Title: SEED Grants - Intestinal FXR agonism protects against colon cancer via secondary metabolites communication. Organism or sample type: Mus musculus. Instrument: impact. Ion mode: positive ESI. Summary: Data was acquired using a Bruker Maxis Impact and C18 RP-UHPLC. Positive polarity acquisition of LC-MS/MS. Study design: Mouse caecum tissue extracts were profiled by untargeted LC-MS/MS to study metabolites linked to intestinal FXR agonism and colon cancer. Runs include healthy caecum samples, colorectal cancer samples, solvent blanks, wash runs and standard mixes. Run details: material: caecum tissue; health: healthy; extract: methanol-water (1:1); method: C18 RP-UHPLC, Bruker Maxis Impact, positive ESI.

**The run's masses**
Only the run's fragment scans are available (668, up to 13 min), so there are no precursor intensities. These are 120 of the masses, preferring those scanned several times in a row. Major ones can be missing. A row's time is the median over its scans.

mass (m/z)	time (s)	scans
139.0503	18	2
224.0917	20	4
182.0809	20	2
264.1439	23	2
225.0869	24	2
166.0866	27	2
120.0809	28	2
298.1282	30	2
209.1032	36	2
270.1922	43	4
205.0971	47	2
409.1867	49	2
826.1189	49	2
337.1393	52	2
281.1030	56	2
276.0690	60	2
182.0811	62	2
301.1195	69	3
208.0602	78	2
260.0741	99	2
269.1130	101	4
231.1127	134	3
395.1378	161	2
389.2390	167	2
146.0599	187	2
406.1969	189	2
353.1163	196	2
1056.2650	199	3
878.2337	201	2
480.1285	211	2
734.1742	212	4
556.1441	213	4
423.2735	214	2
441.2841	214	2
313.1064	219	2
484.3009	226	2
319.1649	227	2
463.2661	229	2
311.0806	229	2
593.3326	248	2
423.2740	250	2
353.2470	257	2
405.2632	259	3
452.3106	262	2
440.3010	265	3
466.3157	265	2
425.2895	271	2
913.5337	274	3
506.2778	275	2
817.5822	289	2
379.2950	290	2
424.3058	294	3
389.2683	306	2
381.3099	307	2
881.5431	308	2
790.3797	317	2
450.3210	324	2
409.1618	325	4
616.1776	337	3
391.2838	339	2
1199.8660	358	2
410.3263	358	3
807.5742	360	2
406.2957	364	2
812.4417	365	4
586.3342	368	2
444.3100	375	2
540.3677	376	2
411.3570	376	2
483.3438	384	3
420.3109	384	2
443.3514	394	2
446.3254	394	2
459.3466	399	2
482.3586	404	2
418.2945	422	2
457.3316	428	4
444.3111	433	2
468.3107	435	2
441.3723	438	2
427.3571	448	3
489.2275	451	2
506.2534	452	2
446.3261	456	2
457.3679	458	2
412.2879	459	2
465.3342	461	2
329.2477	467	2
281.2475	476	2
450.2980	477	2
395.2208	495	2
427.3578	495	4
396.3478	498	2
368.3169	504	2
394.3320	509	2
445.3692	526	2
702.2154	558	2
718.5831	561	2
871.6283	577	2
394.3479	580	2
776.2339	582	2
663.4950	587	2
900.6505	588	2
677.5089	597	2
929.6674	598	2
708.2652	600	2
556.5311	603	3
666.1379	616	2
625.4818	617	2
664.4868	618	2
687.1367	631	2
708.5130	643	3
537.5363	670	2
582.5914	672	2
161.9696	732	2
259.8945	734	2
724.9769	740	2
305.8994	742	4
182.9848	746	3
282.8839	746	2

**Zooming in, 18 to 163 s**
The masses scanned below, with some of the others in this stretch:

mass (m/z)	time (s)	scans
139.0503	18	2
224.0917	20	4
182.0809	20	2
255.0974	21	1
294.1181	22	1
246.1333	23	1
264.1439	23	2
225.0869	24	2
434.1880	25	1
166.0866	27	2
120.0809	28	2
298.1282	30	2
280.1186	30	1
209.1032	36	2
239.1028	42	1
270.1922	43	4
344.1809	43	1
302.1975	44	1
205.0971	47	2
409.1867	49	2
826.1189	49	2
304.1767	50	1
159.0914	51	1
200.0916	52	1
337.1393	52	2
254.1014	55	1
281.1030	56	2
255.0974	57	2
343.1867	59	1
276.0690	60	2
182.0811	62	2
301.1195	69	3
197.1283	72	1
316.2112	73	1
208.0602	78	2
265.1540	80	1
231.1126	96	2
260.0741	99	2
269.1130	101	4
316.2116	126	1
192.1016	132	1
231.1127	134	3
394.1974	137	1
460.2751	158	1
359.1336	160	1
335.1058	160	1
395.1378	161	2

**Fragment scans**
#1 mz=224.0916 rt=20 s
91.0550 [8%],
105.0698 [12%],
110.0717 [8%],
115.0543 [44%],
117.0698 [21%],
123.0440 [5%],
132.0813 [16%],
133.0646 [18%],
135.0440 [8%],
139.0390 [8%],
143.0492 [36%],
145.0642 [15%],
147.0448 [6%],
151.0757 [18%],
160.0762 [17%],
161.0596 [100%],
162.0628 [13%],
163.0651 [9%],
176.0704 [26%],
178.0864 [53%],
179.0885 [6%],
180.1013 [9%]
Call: C11H14NO4+; most likely C11H13NO4 as [M+H]+. No structure assigned.
Ranked candidates for C11H13NO4 [M+H]+:
- CC1(C(=O)O)NCCc2cc(O)c(O)cc21: 0.33
- CC1NC(C(=O)O)Cc2cc(O)c(O)cc21: 0.17
- other: 0.50
Peak assignments:
- m/z 180.1013 C10H14NO2+
- m/z 178.0864 C10H12NO2+
- m/z 176.0704 C10H10NO2+
- m/z 161.0596 C10H9O2+
- m/z 160.0762 C10H10NO+
- m/z 151.0757 C9H11O2+
- m/z 147.0448 C9H7O2+
- m/z 145.0642 C10H9O+
- m/z 143.0492 C10H7O+
- m/z 139.0390 C7H7O3+
- m/z 135.0440 C8H7O2+
- m/z 133.0646 C9H9O+
- m/z 132.0813 C9H10N+
- m/z 123.0440 C7H7O2+
- m/z 117.0698 C9H9+
- m/z 115.0543 C9H7+
- m/z 105.0698 C8H9+
- m/z 91.0550 C7H7+

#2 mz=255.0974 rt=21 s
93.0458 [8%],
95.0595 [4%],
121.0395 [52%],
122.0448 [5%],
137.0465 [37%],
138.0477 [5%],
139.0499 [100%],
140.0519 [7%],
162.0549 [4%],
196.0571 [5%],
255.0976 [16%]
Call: Ion formula C11H15N2O5+; adduct and structure open.
Peak assignments:
- m/z 139.0499 C6H7N2O2+
- m/z 137.0465 C7H7NO2+•
- m/z 121.0395 C6H5N2O+
- m/z 95.0595 C5H7N2+

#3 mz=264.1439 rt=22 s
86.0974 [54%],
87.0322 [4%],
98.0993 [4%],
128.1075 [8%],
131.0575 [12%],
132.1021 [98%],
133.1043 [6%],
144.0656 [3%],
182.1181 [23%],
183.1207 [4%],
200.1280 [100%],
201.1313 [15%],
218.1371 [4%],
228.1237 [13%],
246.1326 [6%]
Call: C11H22NO6+; most likely C11H21NO6 as [M+H]+. No structure assigned.
Ranked candidates for C11H21NO6 [M+H]+:
- CC(C)CC(NCC(=O)C(O)C(O)CO)C(=O)O: 0.19
- CC(C)CC(NCC1(O)OCC(O)C1O)C(=O)O (in silico): 0.16
- other: 0.65
Peak assignments:
- m/z 228.1237 C11H18NO4+
- m/z 200.1280 C10H18NO3+
- m/z 182.1181 C10H16NO2+
- m/z 132.1021 C6H14NO2+
- m/z 128.1075 C7H14NO+
- m/z 86.0974 C5H12N+

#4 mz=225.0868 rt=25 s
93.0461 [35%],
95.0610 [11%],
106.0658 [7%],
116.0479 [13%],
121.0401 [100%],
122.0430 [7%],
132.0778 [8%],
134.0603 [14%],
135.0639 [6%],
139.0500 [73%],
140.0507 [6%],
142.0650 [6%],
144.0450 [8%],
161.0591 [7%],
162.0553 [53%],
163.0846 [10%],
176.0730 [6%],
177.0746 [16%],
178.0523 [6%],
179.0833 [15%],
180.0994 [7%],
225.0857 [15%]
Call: C10H13N2O4+; most likely C10H12N2O4 as [M+H]+. No structure assigned.
Ranked candidates for C10H12N2O4 [M+H]+:
- O=C(O)CCCOC(=O)C=Cc1c[nH]cn1 (in silico): 0.12
- other: 0.88
Peak assignments:
- m/z 225.0857 C10H13N2O4+ (precursor)
- m/z 162.0553 C9H8NO2+
- m/z 144.0450 C9H6NO+
- m/z 139.0500 C6H7N2O2+
- m/z 134.0603 C8H8NO+
- m/z 121.0401 C6H5N2O+
- m/z 106.0658 C7H8N+
- m/z 95.0610 C5H7N2+

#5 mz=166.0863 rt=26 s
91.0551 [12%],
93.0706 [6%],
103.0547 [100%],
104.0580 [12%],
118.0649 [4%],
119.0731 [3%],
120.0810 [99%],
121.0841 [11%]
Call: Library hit: Phenylalanine; C9H11NO2; [M+H]+; NC(Cc1ccccc1)C(=O)O.
Peak assignments:
- m/z 120.0810 C8H10N+ phenylalanine immonium
- m/z 103.0547 C8H7+
- m/z 93.0706 C7H9+ (*Cc1ccccc1)
- m/z 91.0551 C7H7+ benzyl/tropylium

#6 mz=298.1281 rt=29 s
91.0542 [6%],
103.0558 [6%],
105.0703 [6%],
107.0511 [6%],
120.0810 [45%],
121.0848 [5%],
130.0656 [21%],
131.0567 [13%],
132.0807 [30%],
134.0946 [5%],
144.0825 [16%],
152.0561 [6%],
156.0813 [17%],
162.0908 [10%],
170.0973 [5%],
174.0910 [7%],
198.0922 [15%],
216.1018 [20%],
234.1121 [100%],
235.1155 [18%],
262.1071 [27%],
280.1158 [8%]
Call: C14H20NO6+; most likely C14H19NO6 as [M+H]+. No structure assigned.
Ranked candidates for C14H19NO6 [M+H]+:
- O=C(O)C(Cc1ccccc1)NCC1(O)OCC(O)C1O: 0.28
- O=CC(NC(Cc1ccccc1)C(=O)O)C(O)C(O)CO (in silico): 0.05
- O=C(O)C(Cc1ccccc1)N=CC(O)C(O)C(O)CO (in silico): 0.03
- other: 0.64
Peak assignments:
- m/z 262.1071 C14H16NO4+
- m/z 234.1121 C13H16NO3+
- m/z 216.1018 C13H14NO2+
- m/z 198.0922 C13H12NO+
- m/z 174.0910 C11H12NO+
- m/z 170.0973 C12H12N+
- m/z 162.0908 C10H12NO+
- m/z 156.0813 C11H10N+
- m/z 152.0561 C4H10NO5+
- m/z 132.0807 C9H10N+
- m/z 130.0656 C9H8N+
- m/z 120.0810 C8H10N+
- m/z 105.0703 C8H9+
- m/z 91.0542 C7H7+

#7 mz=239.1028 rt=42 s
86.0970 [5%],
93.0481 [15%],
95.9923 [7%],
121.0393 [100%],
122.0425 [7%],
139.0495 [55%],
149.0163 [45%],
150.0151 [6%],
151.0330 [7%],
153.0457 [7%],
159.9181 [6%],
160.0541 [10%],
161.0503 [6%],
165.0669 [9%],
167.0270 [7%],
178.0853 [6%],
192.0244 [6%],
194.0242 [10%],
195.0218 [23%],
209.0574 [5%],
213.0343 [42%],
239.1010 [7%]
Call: Tentative composition C11H15N2O4+.
Peak assignments:
- m/z 239.1010 C11H15N2O4+ (precursor)
- m/z 178.0853 C10H12NO2+
- m/z 139.0495 C6H7N2O2+
- m/z 121.0393 C6H5N2O+
- m/z 86.0970 C5H12N+

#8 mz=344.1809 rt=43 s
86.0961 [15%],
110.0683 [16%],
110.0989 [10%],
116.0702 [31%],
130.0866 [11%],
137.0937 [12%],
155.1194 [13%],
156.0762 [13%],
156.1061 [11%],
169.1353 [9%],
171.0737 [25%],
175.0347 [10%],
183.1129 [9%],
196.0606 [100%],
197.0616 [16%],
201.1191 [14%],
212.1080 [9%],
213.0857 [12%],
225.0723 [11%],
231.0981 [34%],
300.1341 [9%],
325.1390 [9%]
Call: Tentative composition C15H26N3O6+.
Ranked candidates for C15H25N3O6 [M+H]+:
- Leu-Asp-Pro, CC(C)CC(N)C(=O)NC(CC(=O)O)C(=O)N1CCCC1C(=O)O: 0.13
- Ile-Asp-Pro, CCC(C)C(N)C(=O)NC(CC(=O)O)C(=O)N1CCCC1C(=O)O: 0.08
- CC(C)CC(NC(=O)CC(N)C(=O)N1CCCC1C(=O)O)C(=O)O (in silico): 0.03
- Asp-Ile-Pro, CCC(C)C(NC(=O)C(N)CC(=O)O)C(=O)N1CCCC1C(=O)O: 0.03
- other: 0.73
Peak assignments:
- m/z 231.0981 C9H15N2O5+
- m/z 196.0606 C9H10NO4+
- m/z 183.1129 C9H15N2O2+
- m/z 175.0347 C5H7N2O5+
- m/z 156.0762 C6H10N3O2+
- m/z 130.0866 C6H12NO2+
- m/z 116.0702 C5H10NO2+
- m/z 86.0961 C5H12N+

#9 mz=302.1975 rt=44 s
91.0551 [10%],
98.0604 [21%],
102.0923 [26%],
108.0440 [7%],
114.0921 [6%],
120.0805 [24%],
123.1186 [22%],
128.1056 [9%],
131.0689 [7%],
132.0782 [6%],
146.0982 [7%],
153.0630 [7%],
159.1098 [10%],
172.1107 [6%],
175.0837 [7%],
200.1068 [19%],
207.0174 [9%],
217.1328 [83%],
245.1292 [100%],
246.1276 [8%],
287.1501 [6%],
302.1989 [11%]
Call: Fragments with one fitting formula: 98.0604 C5H8NO+. No formula scored well. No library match.

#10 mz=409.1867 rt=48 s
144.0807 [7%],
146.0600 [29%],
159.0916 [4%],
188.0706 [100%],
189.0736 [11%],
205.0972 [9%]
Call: Ion formula C22H25N4O4+; adduct and structure open. Likely class: Indoles and derivatives.
Peak assignments:
- m/z 205.0972 C11H13N2O2+
- m/z 188.0706 C11H10NO2+
- m/z 159.0916 C10H11N2+
- m/z 146.0600 C9H8NO+
- m/z 144.0807 C10H10N+

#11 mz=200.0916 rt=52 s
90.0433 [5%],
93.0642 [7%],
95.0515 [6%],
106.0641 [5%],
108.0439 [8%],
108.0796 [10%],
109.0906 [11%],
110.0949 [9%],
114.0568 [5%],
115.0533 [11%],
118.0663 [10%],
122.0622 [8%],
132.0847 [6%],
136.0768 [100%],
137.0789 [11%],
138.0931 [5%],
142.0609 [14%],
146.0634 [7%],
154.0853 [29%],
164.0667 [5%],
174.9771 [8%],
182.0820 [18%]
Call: Ion formula C9H14NO4+; adduct and structure open. This ion alone may not settle the call.

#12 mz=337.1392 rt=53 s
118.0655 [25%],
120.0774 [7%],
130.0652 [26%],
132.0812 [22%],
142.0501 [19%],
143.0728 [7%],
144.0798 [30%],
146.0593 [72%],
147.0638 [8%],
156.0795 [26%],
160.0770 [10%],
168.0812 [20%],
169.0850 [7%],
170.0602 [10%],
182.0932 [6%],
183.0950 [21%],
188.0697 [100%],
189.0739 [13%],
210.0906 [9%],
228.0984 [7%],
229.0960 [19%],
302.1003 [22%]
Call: C16H21N2O6+; most likely C16H20N2O6 as [M+H]+. No structure assigned.
Ranked candidates for C16H20N2O6 [M+H]+:
- NC(Cc1cn(C2OCC(O)C(O)C2O)c2ccccc12)C(=O)O: 0.11
- NC(Cc1cn(C2OC(CO)C(O)C2O)c2ccccc12)C(=O)O (in silico): 0.09
- O=C(O)C1Cc2c([nH]c3ccccc23)C(C(O)C(O)C(O)CO)N1: 0.08
- NC(Cc1c(C2OCC(O)C(O)C2O)[nH]c2ccccc12)C(=O)O: 0.07
- other: 0.65
Peak assignments:
- m/z 210.0906 C14H12NO+
- m/z 188.0697 C11H10NO2+
- m/z 170.0602 C11H8NO+
- m/z 168.0812 C12H10N+
- m/z 146.0593 C9H8NO+
- m/z 142.0501 C6H8NO3+
- m/z 132.0812 C9H10N+
- m/z 130.0652 C9H8N+
- m/z 118.0655 C8H8N+

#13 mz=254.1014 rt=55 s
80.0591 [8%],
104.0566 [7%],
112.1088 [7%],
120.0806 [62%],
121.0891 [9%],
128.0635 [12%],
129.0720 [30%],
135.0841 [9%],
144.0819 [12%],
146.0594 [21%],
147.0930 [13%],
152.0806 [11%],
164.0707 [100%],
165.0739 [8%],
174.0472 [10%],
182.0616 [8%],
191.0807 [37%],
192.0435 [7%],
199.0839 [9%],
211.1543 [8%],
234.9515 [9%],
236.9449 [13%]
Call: Fragments with one fitting formula: 120.0806 C8H10N+. No formula scored well. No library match.

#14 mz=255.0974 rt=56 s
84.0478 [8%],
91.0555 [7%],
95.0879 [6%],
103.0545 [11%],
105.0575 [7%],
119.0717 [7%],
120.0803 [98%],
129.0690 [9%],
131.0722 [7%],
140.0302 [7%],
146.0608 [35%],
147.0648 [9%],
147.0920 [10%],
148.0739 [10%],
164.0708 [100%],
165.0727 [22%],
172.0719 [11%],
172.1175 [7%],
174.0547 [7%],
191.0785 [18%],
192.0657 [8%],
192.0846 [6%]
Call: Ion formula C11H15N2O5+; adduct and structure open.
Peak assignments:
- m/z 192.0657 C10H10NO3+
- m/z 174.0547 C10H8NO2+
- m/z 164.0708 C9H10NO2+
- m/z 147.0920 C9H11N2+
- m/z 146.0608 C9H8NO+
- m/z 129.0690 C10H9+
- m/z 120.0803 C8H10N+
- m/z 103.0545 C8H7+

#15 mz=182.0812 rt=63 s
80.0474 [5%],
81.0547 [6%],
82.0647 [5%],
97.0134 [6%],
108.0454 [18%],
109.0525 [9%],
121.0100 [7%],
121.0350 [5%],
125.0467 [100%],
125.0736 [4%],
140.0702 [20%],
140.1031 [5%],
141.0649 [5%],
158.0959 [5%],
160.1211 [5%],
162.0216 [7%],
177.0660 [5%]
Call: C9H12NO3+; most likely C9H11NO3 as [M+H]+. No structure assigned. A better scan would help confirm this.
Peak assignments:
- m/z 140.0702 C7H10NO2+
- m/z 125.0467 C6H7NO2+•
- m/z 108.0454 C6H6NO+
- m/z 82.0647 C5H8N+

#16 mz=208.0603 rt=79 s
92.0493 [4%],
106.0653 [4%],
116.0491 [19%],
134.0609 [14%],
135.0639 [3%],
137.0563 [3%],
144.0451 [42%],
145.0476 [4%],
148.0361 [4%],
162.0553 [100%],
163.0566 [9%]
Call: C10H10NO4+; most likely C10H9NO4 as [M+H]+. No structure assigned. Likely class: Indoles and derivatives.
Ranked candidates for C10H9NO4 [M+H]+:
- 2-(7-hydroxy-2-oxo-1,3-dihydroindol-3-yl)acetic acid, O=C(O)CC1C(=O)Nc2c(O)cccc21: 0.14
- 2-(6-hydroxy-2-oxo-1,3-dihydroindol-3-yl)acetic acid, O=C(O)CC1C(=O)Nc2cc(O)ccc21: 0.05
- 2-(5-hydroxy-2-oxo-1,3-dihydroindol-3-yl)acetic acid, O=C(O)CC1C(=O)Nc2ccc(O)cc21 (in silico): 0.03
- other: 0.78
Peak assignments:
- m/z 162.0553 C9H8NO2+
- m/z 144.0451 C9H6NO+
- m/z 134.0609 C8H8NO+
- m/z 116.0491 C8H6N+
- m/z 92.0493 C6H6N+

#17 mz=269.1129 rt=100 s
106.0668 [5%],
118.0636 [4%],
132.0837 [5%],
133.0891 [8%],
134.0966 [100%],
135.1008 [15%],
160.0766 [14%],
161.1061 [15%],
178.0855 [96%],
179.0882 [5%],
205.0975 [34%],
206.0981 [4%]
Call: C12H17N2O5+; most likely C12H16N2O5 as [M+H]+. No structure assigned. Likely class: Carboxylic acids and derivatives.
Ranked candidates for C12H16N2O5 [M+H]+:
- NC(CCCCn1c(C=O)ccc1C(=O)O)C(=O)O (in silico): 0.19
- other: 0.81
Peak assignments:
- m/z 205.0975 C11H13N2O2+
- m/z 178.0855 C10H12NO2+
- m/z 160.0766 C10H10NO+
- m/z 134.0966 C9H12N+

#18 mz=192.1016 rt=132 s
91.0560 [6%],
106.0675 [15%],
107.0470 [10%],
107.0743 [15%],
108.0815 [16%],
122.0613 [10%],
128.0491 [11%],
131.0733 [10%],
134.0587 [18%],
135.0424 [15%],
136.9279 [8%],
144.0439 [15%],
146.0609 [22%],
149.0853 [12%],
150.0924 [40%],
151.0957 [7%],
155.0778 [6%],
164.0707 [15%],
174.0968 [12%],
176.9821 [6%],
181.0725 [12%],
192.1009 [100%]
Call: Ion formula C11H14NO2+; adduct and structure open. A better scan would help confirm this.

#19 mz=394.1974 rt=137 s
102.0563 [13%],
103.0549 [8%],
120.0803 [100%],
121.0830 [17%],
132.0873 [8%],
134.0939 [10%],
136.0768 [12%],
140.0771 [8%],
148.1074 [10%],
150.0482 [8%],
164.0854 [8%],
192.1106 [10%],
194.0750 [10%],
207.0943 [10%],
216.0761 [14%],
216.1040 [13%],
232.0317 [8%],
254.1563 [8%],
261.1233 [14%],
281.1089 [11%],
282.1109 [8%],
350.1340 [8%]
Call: Tentative composition C19H28N3O6+.
Peak assignments:
- m/z 350.1340 C16H20N3O6+
- m/z 261.1233 C14H17N2O3+
- m/z 216.0761 C11H10N3O2+
- m/z 148.1074 C5H14N3O2+
- m/z 120.0803 C8H10N+
- m/z 103.0549 C8H7+

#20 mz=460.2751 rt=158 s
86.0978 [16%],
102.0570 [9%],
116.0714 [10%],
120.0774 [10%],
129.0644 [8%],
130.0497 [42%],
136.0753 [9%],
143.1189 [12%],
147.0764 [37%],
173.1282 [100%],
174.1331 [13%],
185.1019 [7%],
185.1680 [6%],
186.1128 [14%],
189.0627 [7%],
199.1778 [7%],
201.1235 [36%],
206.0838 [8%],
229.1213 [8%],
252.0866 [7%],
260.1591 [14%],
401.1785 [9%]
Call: Tentative composition C20H38N5O7+. A better scan would help confirm this.
Peak assignments:
- m/z 252.0866 C12H14NO5+
- m/z 201.1235 C9H17N2O3+
- m/z 189.0627 C5H9N4O4+
- m/z 186.1128 C9H16NO3+
- m/z 173.1282 C8H17N2O2+
- m/z 147.0764 C5H11N2O3+
- m/z 143.1189 C7H15N2O+
- m/z 136.0753 C8H10NO+
- m/z 130.0497 C5H8NO3+
- m/z 120.0774 C3H10N3O2+
- m/z 116.0714 C5H10NO2+

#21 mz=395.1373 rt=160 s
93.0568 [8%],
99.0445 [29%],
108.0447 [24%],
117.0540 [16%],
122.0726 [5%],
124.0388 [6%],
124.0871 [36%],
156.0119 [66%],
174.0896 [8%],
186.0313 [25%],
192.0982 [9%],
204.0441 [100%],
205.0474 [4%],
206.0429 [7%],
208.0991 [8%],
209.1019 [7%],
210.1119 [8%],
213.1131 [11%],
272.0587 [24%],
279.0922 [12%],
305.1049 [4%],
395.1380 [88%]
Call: C17H23N4O5S+; most likely C17H22N4O5S as [M+H]+. No structure assigned. Likely class: Benzene and substituted derivatives.
Ranked candidates for C17H22N4O5S [M+H]+:
- Cc1cc(C)nc(NS(=O)(=O)c2ccc(NC3CC(O)C(CO)O3)cc2)n1 (in silico): 0.17
- other: 0.83
Peak assignments:
- m/z 395.1380 C17H23N4O5S+ (precursor)
- m/z 279.0922 C14H17NO3S+•
- m/z 272.0587 C11H14NO5S+
- m/z 210.1119 C11H16NO3+
- m/z 192.0982 C6H14N3O4+
- m/z 156.0119 C6H6NO2S+
- m/z 124.0871 C6H10N3+
- m/z 124.0388 C6H6NO2+
- m/z 117.0540 C5H9O3+
- m/z 108.0447 C6H6NO+
- m/z 99.0445 C5H7O2+

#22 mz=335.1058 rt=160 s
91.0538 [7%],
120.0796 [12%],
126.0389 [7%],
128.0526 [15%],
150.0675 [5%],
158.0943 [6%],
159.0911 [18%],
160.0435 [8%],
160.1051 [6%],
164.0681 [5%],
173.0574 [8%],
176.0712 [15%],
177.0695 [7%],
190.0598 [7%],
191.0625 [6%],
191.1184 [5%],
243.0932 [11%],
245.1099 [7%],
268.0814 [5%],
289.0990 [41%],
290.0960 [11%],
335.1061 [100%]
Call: Ion formula C16H19N2O4S+; adduct and structure open.

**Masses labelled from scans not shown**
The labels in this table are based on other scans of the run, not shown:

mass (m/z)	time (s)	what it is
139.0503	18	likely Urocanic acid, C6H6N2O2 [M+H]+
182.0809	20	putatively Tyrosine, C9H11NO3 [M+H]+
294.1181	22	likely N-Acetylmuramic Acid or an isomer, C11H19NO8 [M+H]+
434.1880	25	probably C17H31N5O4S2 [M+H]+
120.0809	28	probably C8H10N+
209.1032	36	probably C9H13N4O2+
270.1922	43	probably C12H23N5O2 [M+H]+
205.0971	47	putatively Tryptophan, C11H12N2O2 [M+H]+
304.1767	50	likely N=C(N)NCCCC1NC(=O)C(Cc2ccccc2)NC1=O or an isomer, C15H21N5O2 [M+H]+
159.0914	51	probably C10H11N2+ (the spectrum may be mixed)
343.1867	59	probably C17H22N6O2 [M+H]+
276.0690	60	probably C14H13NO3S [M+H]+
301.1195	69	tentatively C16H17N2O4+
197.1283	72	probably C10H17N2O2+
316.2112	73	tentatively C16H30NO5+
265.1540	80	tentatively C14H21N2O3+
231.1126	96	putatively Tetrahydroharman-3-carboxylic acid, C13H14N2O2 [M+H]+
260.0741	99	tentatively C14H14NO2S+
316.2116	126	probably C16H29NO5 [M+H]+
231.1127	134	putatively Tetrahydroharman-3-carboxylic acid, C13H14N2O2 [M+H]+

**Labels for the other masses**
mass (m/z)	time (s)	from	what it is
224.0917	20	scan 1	probably C11H13NO4 [M+H]+
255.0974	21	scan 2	C11H15N2O5+
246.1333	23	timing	probably [M+H-H2O]+ of the molecule that gives 264.1439 (C11H21NO6)
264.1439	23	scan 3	probably C11H21NO6 [M+H]+
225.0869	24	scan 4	probably C10H12N2O4 [M+H]+
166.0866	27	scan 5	putatively Phenylalanine, C9H11NO2 [M+H]+
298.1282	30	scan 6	probably C14H19NO6 [M+H]+
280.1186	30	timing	probably [M+H-H2O]+ of the molecule that gives 298.1282 (C14H19NO6)
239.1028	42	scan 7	tentatively C11H15N2O4+
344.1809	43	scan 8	tentatively C15H26N3O6+
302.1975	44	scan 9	unlabelled
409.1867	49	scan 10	C22H25N4O4+
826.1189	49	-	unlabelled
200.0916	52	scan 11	probably C9H14NO4+
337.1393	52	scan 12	probably C16H20N2O6 [M+H]+
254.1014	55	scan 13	unlabelled
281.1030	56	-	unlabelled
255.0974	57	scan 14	C11H15N2O5+
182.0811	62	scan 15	probably C9H11NO3 [M+H]+
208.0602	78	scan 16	probably C10H9NO4 [M+H]+
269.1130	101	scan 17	probably C12H16N2O5 [M+H]+
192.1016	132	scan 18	probably C11H14NO2+
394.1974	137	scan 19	tentatively C19H28N3O6+
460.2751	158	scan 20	tentatively C20H38N5O7+
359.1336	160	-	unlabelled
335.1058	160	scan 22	probably C16H19N2O4S+
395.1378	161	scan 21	probably C17H22N4O5S [M+H]+

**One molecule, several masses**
- At 23 s, 2 masses probably come from one molecule, C11H21NO6: 264.1439 [M+H]+ and 246.1333 [M+H-H2O]+.
- At 30 s, 2 masses probably come from one molecule, C14H19NO6: 298.1282 [M+H]+ and 280.1186 [M+H-H2O]+.